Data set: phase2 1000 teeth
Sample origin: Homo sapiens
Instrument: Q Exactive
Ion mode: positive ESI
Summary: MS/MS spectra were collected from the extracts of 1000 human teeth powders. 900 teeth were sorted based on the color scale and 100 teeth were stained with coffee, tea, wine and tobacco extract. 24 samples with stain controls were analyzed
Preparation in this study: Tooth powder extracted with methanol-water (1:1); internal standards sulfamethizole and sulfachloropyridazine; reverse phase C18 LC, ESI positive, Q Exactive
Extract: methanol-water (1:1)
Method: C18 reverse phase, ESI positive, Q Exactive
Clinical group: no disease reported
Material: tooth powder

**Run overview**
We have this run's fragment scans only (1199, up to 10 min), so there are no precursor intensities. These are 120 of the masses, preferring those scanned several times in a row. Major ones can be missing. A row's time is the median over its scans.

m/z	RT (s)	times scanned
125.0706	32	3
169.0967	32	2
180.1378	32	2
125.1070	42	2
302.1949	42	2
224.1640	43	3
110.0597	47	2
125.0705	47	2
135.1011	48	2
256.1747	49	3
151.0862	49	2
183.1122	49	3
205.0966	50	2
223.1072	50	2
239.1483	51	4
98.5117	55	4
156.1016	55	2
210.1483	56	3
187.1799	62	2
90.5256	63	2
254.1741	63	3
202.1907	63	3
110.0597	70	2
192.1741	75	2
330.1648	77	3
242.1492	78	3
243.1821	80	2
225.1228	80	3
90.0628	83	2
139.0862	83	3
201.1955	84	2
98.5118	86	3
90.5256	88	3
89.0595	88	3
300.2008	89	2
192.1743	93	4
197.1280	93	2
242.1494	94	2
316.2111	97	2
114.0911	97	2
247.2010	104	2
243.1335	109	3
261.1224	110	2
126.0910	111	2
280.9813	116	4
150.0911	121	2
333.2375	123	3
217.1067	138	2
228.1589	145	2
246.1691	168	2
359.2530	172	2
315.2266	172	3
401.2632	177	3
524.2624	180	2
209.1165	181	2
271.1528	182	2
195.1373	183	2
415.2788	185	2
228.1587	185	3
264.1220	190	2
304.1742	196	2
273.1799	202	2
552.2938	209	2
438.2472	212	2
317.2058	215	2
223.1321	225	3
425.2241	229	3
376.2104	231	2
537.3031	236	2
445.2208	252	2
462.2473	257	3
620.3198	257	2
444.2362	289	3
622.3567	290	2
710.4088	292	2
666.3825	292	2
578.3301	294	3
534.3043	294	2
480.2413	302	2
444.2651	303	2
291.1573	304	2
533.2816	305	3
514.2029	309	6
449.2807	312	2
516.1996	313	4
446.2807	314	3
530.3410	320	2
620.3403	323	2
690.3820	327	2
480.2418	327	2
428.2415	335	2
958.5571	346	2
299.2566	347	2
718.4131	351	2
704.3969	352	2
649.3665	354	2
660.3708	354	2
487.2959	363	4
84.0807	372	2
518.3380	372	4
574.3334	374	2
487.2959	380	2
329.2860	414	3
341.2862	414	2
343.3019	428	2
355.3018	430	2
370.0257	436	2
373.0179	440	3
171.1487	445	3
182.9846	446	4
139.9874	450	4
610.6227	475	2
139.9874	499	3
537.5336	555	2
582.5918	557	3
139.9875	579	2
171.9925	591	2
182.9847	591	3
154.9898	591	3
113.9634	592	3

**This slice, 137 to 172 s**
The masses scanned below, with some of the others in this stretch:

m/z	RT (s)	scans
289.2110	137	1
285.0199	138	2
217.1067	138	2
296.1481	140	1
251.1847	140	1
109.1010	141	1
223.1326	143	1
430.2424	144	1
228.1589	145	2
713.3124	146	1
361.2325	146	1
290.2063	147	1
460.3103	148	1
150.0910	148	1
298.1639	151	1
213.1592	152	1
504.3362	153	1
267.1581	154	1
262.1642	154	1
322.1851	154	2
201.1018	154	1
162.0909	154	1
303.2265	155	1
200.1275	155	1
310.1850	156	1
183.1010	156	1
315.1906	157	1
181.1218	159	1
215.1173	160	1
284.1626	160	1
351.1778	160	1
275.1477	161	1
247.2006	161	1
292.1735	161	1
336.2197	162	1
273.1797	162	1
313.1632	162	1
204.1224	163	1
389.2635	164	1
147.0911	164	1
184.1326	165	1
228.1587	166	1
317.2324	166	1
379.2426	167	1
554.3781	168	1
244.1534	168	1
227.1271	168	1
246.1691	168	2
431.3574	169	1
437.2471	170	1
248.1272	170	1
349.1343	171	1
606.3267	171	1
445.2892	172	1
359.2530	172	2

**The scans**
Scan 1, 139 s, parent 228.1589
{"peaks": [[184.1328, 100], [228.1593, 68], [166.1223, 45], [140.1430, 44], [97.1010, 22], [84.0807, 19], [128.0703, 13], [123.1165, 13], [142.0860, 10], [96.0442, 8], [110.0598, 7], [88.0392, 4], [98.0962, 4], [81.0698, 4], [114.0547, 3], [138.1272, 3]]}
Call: Composition C12H22NO3+; not identified further.
Annotated peaks:
- 84.0807: C5H10N+
- 88.0392: C3H6NO2+
- 96.0442: C5H6NO+
- 97.1010: C7H13+
- 110.0598: C6H8NO+
- 123.1165: C9H15+
- 128.0703: C6H10NO2+
- 140.1430: C9H18N+ loss of C3H4O3
- 142.0860: C7H12NO2+ loss of C5H10O
- 166.1223: C10H16NO+ loss of C2H6O2
- 184.1328: C10H18NO2+ loss of C2H4O
- 228.1593: C12H22NO3+ (precursor)

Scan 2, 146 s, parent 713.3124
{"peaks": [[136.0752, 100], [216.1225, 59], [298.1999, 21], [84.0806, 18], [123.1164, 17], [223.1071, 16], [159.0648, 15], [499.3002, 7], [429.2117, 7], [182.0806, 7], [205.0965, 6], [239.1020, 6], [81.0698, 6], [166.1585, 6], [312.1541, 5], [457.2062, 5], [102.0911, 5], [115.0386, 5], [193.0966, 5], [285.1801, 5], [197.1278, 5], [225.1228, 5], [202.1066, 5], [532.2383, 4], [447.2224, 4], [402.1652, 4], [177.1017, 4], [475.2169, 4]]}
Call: Likely formula C34H44N6O11 ([M+H]+, ion C34H45N6O11+). Class: Polypeptides.
Annotated peaks:
- 81.0698: C6H9+
- 84.0806: C5H10N+
- 102.0911: C5H12NO+
- 115.0386: C5H7O3+
- 123.1164: C9H15+
- 136.0752: C8H10NO+
- 159.0648: C7H11O4+
- 166.1585: C11H20N+
- 177.1017: C10H13N2O+
- 182.0806: C9H12NO3+
- 193.0966: C10H13N2O2+
- 197.1278: C10H17N2O2+
- 202.1066: C9H16NO4+
- 205.0965: C11H13N2O2+
- 216.1225: C10H18NO4+
- 223.1071: C11H15N2O3+
- 225.1228: C11H17N2O3+
- 239.1020: C11H15N2O4+
- 285.1801: C14H25N2O4+
- 298.1999: C16H28NO4+
- 312.1541: C14H22N3O5+
- 402.1652: C20H24N3O6+
- 532.2383: C25H34N5O8+
Possible structures for C34H44N6O11 [M+H]+ (probability):
- CC(C)CC(NC(=O)C1CCC(=O)N1)C(=O)NC(CO)C(=O)NC(Cc1ccc(O)cc1)C(=O)NCC(=O)NC(Cc1ccc(O)cc1)C(=O)O (in silico) 14%
- CCC(C)C(NC(=O)C1CCC(=O)N1)C(=O)NC(CO)C(=O)NC(Cc1ccc(O)cc1)C(=O)NCC(=O)NC(Cc1ccc(O)cc1)C(=O)O (in silico) 4%
- other 82%

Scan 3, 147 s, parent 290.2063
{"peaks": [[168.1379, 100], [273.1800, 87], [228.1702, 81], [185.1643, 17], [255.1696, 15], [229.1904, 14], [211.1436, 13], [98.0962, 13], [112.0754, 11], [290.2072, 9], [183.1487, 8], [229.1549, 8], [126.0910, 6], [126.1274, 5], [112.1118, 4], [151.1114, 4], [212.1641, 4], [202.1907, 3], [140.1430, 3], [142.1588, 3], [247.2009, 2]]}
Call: Composition C13H28N3O4+; not identified further. Class: Carboxylic acids and derivatives.
Annotated peaks:
- 98.0962: C6H12N+
- 112.0754: C6H10NO+
- 112.1118: C7H14N+
- 126.0910: C7H12NO+
- 126.1274: C8H16N+
- 151.1114: C10H15O+
- 168.1379: C10H18NO+
- 183.1487: C10H19N2O+
- 185.1643: C10H21N2O+
- 211.1436: C11H19N2O2+
- 228.1702: C11H22N3O2+ loss of C2H6O2
- 229.1549: C11H21N2O3+ loss of C2H7NO
- 229.1904: C12H25N2O2+ loss of CH3NO2
- 255.1696: C13H23N2O3+ loss of H2O + NH3
- 273.1800: C13H25N2O4+ loss of NH3
- 290.2072: C13H28N3O4+ (precursor)

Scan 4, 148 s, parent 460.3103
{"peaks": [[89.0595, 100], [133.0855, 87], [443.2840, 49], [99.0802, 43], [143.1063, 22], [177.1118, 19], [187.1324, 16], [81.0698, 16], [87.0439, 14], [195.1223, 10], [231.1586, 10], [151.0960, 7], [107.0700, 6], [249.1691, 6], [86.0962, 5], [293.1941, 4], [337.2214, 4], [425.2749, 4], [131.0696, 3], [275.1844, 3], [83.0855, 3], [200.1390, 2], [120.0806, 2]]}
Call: Likely formula C20H42O10 ([M+NH4]+, ion C20H46NO10+). Class: Organooxygen compounds.
Annotated peaks:
- 81.0698: C6H9+
- 87.0439: C4H7O2+
- 89.0595: C4H9O2+
- 99.0802: C6H11O+
- 107.0700: C4H11O3+
- 133.0855: C6H13O3+
- 143.1063: C8H15O2+
- 151.0960: C6H15O4+
- 177.1118: C8H17O4+
- 187.1324: C10H19O3+
- 195.1223: C8H19O5+
- 231.1586: C12H23O4+
- 249.1691: C12H25O5+
- 425.2749: C20H41O9+ loss of H2O + NH3
- 443.2840: C20H43O10+ loss of NH3

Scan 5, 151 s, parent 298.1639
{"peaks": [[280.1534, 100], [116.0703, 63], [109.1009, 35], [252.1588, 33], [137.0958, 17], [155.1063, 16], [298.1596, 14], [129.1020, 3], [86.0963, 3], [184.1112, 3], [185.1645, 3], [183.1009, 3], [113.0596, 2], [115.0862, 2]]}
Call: Likely formula C15H23NO5 ([M+H]+, ion C15H24NO5+). Class: Carboxylic acids and derivatives.
Annotated peaks:
- 109.1009: C8H13+
- 116.0703: C5H10NO2+
- 137.0958: C9H13O+
- 155.1063: C9H15O2+
- 252.1588: C14H22NO3+ loss of CH2O2
- 280.1534: C15H22NO4+ loss of H2O
Possible structures for C15H23NO5 [M+H]+ (probability):
- CC1(C(=O)N2CCCC2C(=O)O)CCC(C(=O)O)C1(C)C 15%
- CC1(C(=O)O)CCC(C(=O)N2CCCC2C(=O)O)C1(C)C (in silico) 13%
- other 72%

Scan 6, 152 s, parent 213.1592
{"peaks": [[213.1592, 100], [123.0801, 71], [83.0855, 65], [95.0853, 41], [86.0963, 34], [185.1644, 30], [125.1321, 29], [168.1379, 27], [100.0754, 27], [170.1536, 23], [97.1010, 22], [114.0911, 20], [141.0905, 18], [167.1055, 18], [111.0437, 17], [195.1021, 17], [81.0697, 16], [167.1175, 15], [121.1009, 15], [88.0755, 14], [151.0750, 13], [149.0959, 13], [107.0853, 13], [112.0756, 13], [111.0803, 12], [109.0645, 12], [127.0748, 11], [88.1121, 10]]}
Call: Likely formula C11H20N2O2 ([M+H]+, ion C11H21N2O2+).
Annotated peaks:
- 81.0697: C6H9+
- 83.0855: C6H11+
- 86.0963: C5H12N+
- 88.0755: C4H10NO+
- 88.1121: C5H14N+
- 95.0853: C7H11+
- 97.1010: C7H13+
- 100.0754: C5H10NO+
- 107.0853: C8H11+
- 109.0645: C7H9O+
- 111.0437: C6H7O2+
- 111.0803: C7H11O+
- 112.0756: C6H10NO+
- 114.0911: C6H12NO+ loss of C5H9NO
- 121.1009: C9H13+ loss of C2H8N2O2
- 123.0801: C8H11O+ loss of C3H10N2O
- 125.1321: C9H17+ loss of C2H4N2O2
- 127.0748: C7H11O2+ loss of C4H10N2
- 141.0905: C8H13O2+ loss of C3H8N2
- 149.0959: C10H13O+
- 167.1055: C10H15O2+ loss of CH6N2
- 167.1175: C9H15N2O+ loss of C2H6O
- 168.1379: C10H18NO+ loss of CH3NO
- 170.1536: C10H20NO+ loss of HNCO
- 185.1644: C10H21N2O+ loss of CO
- 213.1592: C11H21N2O2+ (precursor)

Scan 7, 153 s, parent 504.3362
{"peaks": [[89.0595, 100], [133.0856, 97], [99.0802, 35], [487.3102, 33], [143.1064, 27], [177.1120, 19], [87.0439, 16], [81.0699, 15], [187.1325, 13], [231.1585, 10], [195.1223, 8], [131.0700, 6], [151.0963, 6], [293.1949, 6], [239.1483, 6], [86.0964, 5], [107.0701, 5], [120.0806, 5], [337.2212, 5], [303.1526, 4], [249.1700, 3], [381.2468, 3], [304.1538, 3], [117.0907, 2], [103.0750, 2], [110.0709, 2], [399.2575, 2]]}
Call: Likely formula C22H46O11 ([M+NH4]+, ion C22H50NO11+). Class: Organooxygen compounds.
Annotated peaks:
- 81.0699: C6H9+
- 87.0439: C4H7O2+
- 89.0595: C4H9O2+
- 99.0802: C6H11O+
- 107.0701: C4H11O3+
- 131.0700: C6H11O3+
- 133.0856: C6H13O3+
- 143.1064: C8H15O2+
- 151.0963: C6H15O4+
- 177.1120: C8H17O4+
- 187.1325: C10H19O3+
- 195.1223: C8H19O5+
- 231.1585: C12H23O4+
- 239.1483: C10H23O6+
- 487.3102: C22H47O11+ loss of NH3

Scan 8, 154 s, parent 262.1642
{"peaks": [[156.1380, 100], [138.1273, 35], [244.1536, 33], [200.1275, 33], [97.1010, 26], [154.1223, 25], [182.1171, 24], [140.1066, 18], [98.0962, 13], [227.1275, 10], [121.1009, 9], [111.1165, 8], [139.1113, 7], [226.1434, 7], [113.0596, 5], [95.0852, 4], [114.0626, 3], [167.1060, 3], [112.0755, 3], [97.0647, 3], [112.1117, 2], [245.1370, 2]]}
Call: Composition C12H24NO5+; not identified further.
Annotated peaks:
- 97.1010: C7H13+
- 98.0962: C6H12N+
- 111.1165: C8H15+
- 113.0596: C6H9O2+
- 121.1009: C9H13+
- 138.1273: C9H16N+
- 139.1113: C9H15O+
- 140.1066: C8H14NO+
- 154.1223: C9H16NO+
- 156.1380: C9H18NO+
- 182.1171: C10H16NO2+
- 200.1275: C10H18NO3+ loss of C2H6O2
- 226.1434: C12H20NO3+ loss of 2 H2O
- 227.1275: C12H19O4+ loss of H2O + NH3
- 244.1536: C12H22NO4+ loss of H2O

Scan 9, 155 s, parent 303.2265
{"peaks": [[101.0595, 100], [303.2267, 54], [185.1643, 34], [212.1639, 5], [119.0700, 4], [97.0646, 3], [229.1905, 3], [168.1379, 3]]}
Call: Formula candidates: C15H31N2O4+ 0.82. If right, neutral C15H30N2O4, [M+H]+. Assuming C15H31N2O4+: fragments: 212.1639 C12H22NO2+, 185.1643 C10H21N2O+, 119.0700 C5H11O3+, 101.0595 C5H9O2+.

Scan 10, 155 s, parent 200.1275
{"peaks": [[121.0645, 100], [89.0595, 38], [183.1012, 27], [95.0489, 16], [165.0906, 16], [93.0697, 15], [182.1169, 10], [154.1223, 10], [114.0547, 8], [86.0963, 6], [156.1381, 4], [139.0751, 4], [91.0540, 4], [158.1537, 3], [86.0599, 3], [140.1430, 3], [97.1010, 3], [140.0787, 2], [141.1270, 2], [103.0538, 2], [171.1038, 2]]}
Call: Composition C10H18NO3+; not identified further.
Annotated peaks:
- 89.0595: C4H9O2+
- 93.0697: C7H9+
- 95.0489: C6H7O+
- 121.0645: C8H9O+
- 154.1223: C9H16NO+ loss of CH2O2
- 165.0906: C10H13O2+ loss of H2O + NH3
- 182.1169: C10H16NO2+ loss of H2O
- 183.1012: C10H15O3+ loss of NH3

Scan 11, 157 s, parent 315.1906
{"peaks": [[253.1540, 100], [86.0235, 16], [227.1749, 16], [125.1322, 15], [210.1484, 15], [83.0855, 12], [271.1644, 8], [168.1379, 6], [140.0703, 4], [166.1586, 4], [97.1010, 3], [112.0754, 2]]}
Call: Likely formula C15H26N2O5 ([M+H]+, ion C15H27N2O5+).
Annotated peaks:
- 83.0855: C6H11+
- 86.0235: C3H4NO2+
- 125.1322: C9H17+
- 140.0703: C7H10NO2+
- 166.1586: C11H20N+
- 168.1379: C10H18NO+
- 210.1484: C12H20NO2+
- 227.1749: C12H23N2O2+ loss of C3H4O3
- 253.1540: C13H21N2O3+ loss of C2H6O2
- 271.1644: C13H23N2O4+ loss of C2H4O

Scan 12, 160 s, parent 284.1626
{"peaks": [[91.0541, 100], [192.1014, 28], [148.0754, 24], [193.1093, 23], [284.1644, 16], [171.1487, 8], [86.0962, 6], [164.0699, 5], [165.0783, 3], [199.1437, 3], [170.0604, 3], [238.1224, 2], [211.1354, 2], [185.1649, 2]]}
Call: Tentatively 3-(dibenzylamino)-2-methylpropanoic acid, CC(CN(Cc1ccccc1)Cc1ccccc1)C(=O)O (C18H21NO2, [M+H]+). A better scan would help confirm this.
Annotated peaks:
- 86.0962: C5H12N+
- 91.0541: C7H7+
- 148.0754: C9H10NO+
- 164.0699: C9H10NO2+
- 192.1014: C11H14NO2+ loss of C7H8
- 193.1093: C11H15NO2+•
- 284.1644: C18H22NO2+ (precursor)
Possible structures for C18H21NO2 [M+H]+ (probability):
- 3-(dibenzylamino)-2-methylpropanoic acid, CC(CN(Cc1ccccc1)Cc1ccccc1)C(=O)O 52%
- other 48%

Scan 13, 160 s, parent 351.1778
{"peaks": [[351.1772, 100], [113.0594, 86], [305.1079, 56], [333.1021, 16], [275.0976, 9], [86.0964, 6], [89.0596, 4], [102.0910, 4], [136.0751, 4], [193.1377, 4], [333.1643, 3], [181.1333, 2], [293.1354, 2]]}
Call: Small ions: 113.0594 C6H9O2+, 89.0596 C4H9O2+, 86.0964 C5H12N+.

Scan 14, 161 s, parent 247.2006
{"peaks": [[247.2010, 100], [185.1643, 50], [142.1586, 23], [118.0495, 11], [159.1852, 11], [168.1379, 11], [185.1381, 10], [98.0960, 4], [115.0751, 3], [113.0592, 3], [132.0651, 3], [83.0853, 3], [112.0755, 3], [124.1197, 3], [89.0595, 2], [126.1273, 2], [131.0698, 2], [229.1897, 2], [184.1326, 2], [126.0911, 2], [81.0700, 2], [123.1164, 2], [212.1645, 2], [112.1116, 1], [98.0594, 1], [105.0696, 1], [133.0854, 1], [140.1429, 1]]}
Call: Composition C12H27N2O3+; not identified further. Class: Carboxylic acids and derivatives.
Annotated peaks:
- 83.0853: C6H11+
- 98.0960: C6H12N+
- 112.0755: C6H10NO+
- 113.0592: C6H9O2+
- 115.0751: C6H11O2+
- 118.0495: C4H8NO3+
- 126.1273: C8H16N+
- 131.0698: C6H11O3+
- 132.0651: C5H10NO3+
- 142.1586: C9H20N+
- 159.1852: C9H23N2+ loss of C3H4O3
- 168.1379: C10H18NO+
- 185.1643: C10H21N2O+ loss of C2H6O2
- 247.2010: C12H27N2O3+ (precursor)

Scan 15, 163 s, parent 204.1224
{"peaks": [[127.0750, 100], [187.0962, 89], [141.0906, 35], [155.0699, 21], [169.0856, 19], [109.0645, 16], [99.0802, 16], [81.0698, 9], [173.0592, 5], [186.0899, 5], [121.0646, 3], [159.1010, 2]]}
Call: Composition C9H18NO4+; not identified further.
Annotated peaks:
- 81.0698: C6H9+
- 99.0802: C6H11O+
- 109.0645: C7H9O+
- 127.0750: C7H11O2+ loss of C2H7NO2
- 141.0906: C8H13O2+ loss of CH5NO2
- 155.0699: C8H11O3+
- 169.0856: C9H13O3+ loss of H2O + NH3
- 187.0962: C9H15O4+ loss of NH3

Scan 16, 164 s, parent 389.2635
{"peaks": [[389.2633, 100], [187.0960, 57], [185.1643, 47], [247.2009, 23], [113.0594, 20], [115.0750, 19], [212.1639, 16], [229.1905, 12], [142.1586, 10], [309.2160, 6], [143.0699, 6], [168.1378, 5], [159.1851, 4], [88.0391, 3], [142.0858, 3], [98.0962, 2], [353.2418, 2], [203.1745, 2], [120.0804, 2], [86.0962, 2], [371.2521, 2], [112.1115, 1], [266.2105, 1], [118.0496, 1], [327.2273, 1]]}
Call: Tentative composition C19H37N2O6+.
Annotated peaks:
- 88.0391: C3H6NO2+
- 98.0962: C6H12N+
- 113.0594: C6H9O2+
- 115.0750: C6H11O2+
- 142.0858: C7H12NO2+
- 142.1586: C9H20N+
- 143.0699: C7H11O3+
- 159.1851: C9H23N2+
- 168.1378: C10H18NO+
- 185.1643: C10H21N2O+
- 187.0960: C9H15O4+
- 212.1639: C12H22NO2+
- 229.1905: C12H25N2O2+
- 247.2009: C12H27N2O3+
- 309.2160: C17H29N2O3+
- 389.2633: C19H37N2O6+ (precursor)

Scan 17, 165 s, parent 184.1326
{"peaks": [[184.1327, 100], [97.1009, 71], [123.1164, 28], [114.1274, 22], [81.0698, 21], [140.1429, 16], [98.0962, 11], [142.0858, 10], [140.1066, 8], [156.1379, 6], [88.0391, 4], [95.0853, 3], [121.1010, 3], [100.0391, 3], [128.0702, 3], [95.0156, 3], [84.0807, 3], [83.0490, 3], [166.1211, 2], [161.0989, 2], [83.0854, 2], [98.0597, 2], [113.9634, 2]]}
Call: Composition C10H18NO2+; not identified further.
Annotated peaks:
- 81.0698: C6H9+
- 88.0391: C3H6NO2+ loss of C7H12
- 95.0853: C7H11+ loss of C3H7NO2
- 97.1009: C7H13+ loss of C3H5NO2
- 98.0962: C6H12N+ loss of C4H6O2
- 114.1274: C7H16N+ loss of C3H2O2
- 121.1010: C9H13+ loss of CH5NO2
- 123.1164: C9H15+ loss of CH3NO2
- 140.1066: C8H14NO+ loss of C2H4O
- 140.1429: C9H18N+ loss of CO2
- 142.0858: C7H12NO2+ loss of C3H6
- 156.1379: C9H18NO+ loss of CO
- 184.1327: C10H18NO2+ (precursor)

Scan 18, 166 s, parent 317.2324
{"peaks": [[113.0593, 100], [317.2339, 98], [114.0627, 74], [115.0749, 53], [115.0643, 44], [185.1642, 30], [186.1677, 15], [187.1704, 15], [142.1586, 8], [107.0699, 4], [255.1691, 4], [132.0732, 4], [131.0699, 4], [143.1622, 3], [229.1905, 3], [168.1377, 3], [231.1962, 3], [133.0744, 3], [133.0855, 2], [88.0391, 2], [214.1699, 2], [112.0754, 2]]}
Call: Small ions: 142.1586 C9H20N+, 115.0749 C6H11O2+, 113.0593 C6H9O2+.

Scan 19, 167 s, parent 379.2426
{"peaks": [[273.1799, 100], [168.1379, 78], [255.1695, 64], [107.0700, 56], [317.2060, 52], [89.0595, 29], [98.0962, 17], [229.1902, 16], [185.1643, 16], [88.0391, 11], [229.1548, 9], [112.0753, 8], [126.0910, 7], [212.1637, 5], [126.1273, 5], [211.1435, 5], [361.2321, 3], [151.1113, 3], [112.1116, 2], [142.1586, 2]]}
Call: Likely formula C17H34N2O7 ([M+H]+, ion C17H35N2O7+). Class: Carboxylic acids and derivatives.
Annotated peaks:
- 88.0391: C3H6NO2+
- 89.0595: C4H9O2+
- 98.0962: C6H12N+
- 107.0700: C4H11O3+
- 112.0753: C6H10NO+
- 126.0910: C7H12NO+
- 126.1273: C8H16N+
- 168.1379: C10H18NO+
- 185.1643: C10H21N2O+
- 212.1637: C12H22NO2+
- 229.1548: C11H21N2O3+
- 229.1902: C12H25N2O2+
- 273.1799: C13H25N2O4+
- 317.2060: C15H29N2O5+ loss of C2H6O2

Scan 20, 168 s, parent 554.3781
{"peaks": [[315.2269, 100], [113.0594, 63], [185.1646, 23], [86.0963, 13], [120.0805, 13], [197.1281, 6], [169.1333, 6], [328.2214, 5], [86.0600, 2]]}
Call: Tentative composition C29H52N3O7+.
Annotated peaks:
- 86.0963: C5H12N+
- 113.0594: C6H9O2+
- 120.0805: C8H10N+
- 169.1333: C9H17N2O+
- 185.1646: C10H21N2O+
- 197.1281: C10H17N2O2+
- 315.2269: C16H31N2O4+
- 328.2214: C16H30N3O4+

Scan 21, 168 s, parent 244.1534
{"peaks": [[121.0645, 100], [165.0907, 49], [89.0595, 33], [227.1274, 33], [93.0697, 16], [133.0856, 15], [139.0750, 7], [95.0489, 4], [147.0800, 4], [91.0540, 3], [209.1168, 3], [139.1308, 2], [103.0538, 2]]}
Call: Composition C12H22NO4+; not identified further. Class: Phenol ethers.
Annotated peaks:
- 89.0595: C4H9O2+
- 93.0697: C7H9+
- 121.0645: C8H9O+
- 133.0856: C6H13O3+
- 139.0750: C8H11O2+
- 165.0907: C10H13O2+
- 227.1274: C12H19O4+ loss of NH3

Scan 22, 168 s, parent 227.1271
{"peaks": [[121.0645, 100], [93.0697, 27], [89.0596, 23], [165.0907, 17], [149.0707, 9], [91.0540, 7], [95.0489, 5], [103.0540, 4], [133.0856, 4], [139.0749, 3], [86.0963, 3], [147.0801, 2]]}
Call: Composition C12H19O4+; not identified further. Class: Phenol ethers.
Annotated peaks:
- 89.0596: C4H9O2+
- 91.0540: C7H7+
- 93.0697: C7H9+
- 95.0489: C6H7O+
- 103.0540: C8H7+
- 121.0645: C8H9O+
- 133.0856: C6H13O3+ loss of C6H6O
- 165.0907: C10H13O2+ loss of C2H6O2

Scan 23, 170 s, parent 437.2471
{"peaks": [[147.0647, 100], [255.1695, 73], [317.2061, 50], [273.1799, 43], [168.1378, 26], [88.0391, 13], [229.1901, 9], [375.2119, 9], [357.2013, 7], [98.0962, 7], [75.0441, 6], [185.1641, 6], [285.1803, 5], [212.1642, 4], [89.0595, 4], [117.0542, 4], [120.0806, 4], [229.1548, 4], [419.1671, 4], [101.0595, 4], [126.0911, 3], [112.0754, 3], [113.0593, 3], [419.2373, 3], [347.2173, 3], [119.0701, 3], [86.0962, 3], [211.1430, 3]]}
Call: Likely formula C19H36N2O9 ([M+H]+, ion C19H37N2O9+). Class: Carboxylic acids and derivatives.
Annotated peaks:
- 75.0441: C3H7O2+
- 88.0391: C3H6NO2+
- 89.0595: C4H9O2+
- 98.0962: C6H12N+
- 117.0542: C5H9O3+
- 120.0806: C8H10N+
- 147.0647: C6H11O4+
- 168.1378: C10H18NO+
- 185.1641: C10H21N2O+
- 212.1642: C12H22NO2+
- 229.1548: C11H21N2O3+
- 229.1901: C12H25N2O2+
- 255.1695: C13H23N2O3+
- 273.1799: C13H25N2O4+
- 285.1803: C14H25N2O4+
- 317.2061: C15H29N2O5+
- 357.2013: C17H29N2O6+
- 375.2119: C17H31N2O7+ loss of C2H6O2

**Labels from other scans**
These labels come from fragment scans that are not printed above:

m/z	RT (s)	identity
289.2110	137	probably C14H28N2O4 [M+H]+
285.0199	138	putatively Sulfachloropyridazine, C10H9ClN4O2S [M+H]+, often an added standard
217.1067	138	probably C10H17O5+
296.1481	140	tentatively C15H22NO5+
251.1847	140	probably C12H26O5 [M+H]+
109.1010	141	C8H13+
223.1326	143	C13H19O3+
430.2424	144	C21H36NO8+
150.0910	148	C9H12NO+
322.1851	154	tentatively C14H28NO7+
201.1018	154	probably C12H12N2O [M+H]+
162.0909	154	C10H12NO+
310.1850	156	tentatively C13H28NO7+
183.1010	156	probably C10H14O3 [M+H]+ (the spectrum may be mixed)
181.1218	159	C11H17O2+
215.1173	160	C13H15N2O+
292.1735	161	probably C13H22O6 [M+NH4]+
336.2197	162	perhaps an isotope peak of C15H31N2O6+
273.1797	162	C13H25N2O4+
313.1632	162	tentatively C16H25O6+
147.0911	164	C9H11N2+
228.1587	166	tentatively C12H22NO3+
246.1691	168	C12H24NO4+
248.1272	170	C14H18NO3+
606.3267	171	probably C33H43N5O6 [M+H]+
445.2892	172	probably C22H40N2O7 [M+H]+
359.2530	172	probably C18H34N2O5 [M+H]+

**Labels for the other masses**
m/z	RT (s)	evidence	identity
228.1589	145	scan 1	C12H22NO3+
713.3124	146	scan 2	probably C34H44N6O11 [M+H]+
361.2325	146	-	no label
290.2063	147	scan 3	C13H28N3O4+
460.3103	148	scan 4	probably C20H42O10 [M+NH4]+
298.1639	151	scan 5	probably C15H23NO5 [M+H]+
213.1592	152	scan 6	probably C11H20N2O2 [M+H]+
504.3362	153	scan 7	probably C22H46O11 [M+NH4]+
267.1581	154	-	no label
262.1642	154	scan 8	C12H24NO5+
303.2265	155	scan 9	no label
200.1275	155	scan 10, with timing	probably [M+NH4]+ of the molecule that gives 183.1010 (C10H14O3)
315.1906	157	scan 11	probably C15H26N2O5 [M+H]+
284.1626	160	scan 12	tentatively 3-(dibenzylamino)-2-methylpropanoic acid, C18H21NO2 [M+H]+
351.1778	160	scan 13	no label
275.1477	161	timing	probably [M+H]+ of the molecule that gives 292.1735 (C13H22O6)
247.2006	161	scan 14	C12H27N2O3+
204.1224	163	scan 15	C9H18NO4+
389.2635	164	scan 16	tentatively C19H37N2O6+
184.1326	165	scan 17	C10H18NO2+
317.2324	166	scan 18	no label
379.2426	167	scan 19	probably C17H34N2O7 [M+H]+
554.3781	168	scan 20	tentatively C29H52N3O7+
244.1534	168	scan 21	C12H22NO4+, in a PEG-type series, so probably a contaminant
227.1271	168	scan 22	C12H19O4+
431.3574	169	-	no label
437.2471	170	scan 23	probably C19H36N2O9 [M+H]+
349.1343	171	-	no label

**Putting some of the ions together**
- At 156 s, 2 masses probably come from one molecule, C10H14O3: 183.1010 [M+H]+ and 200.1275 [M+NH4]+.
- At 161 s, 2 masses probably come from one molecule, C13H22O6: 292.1735 [M+NH4]+ and 275.1477 [M+H]+.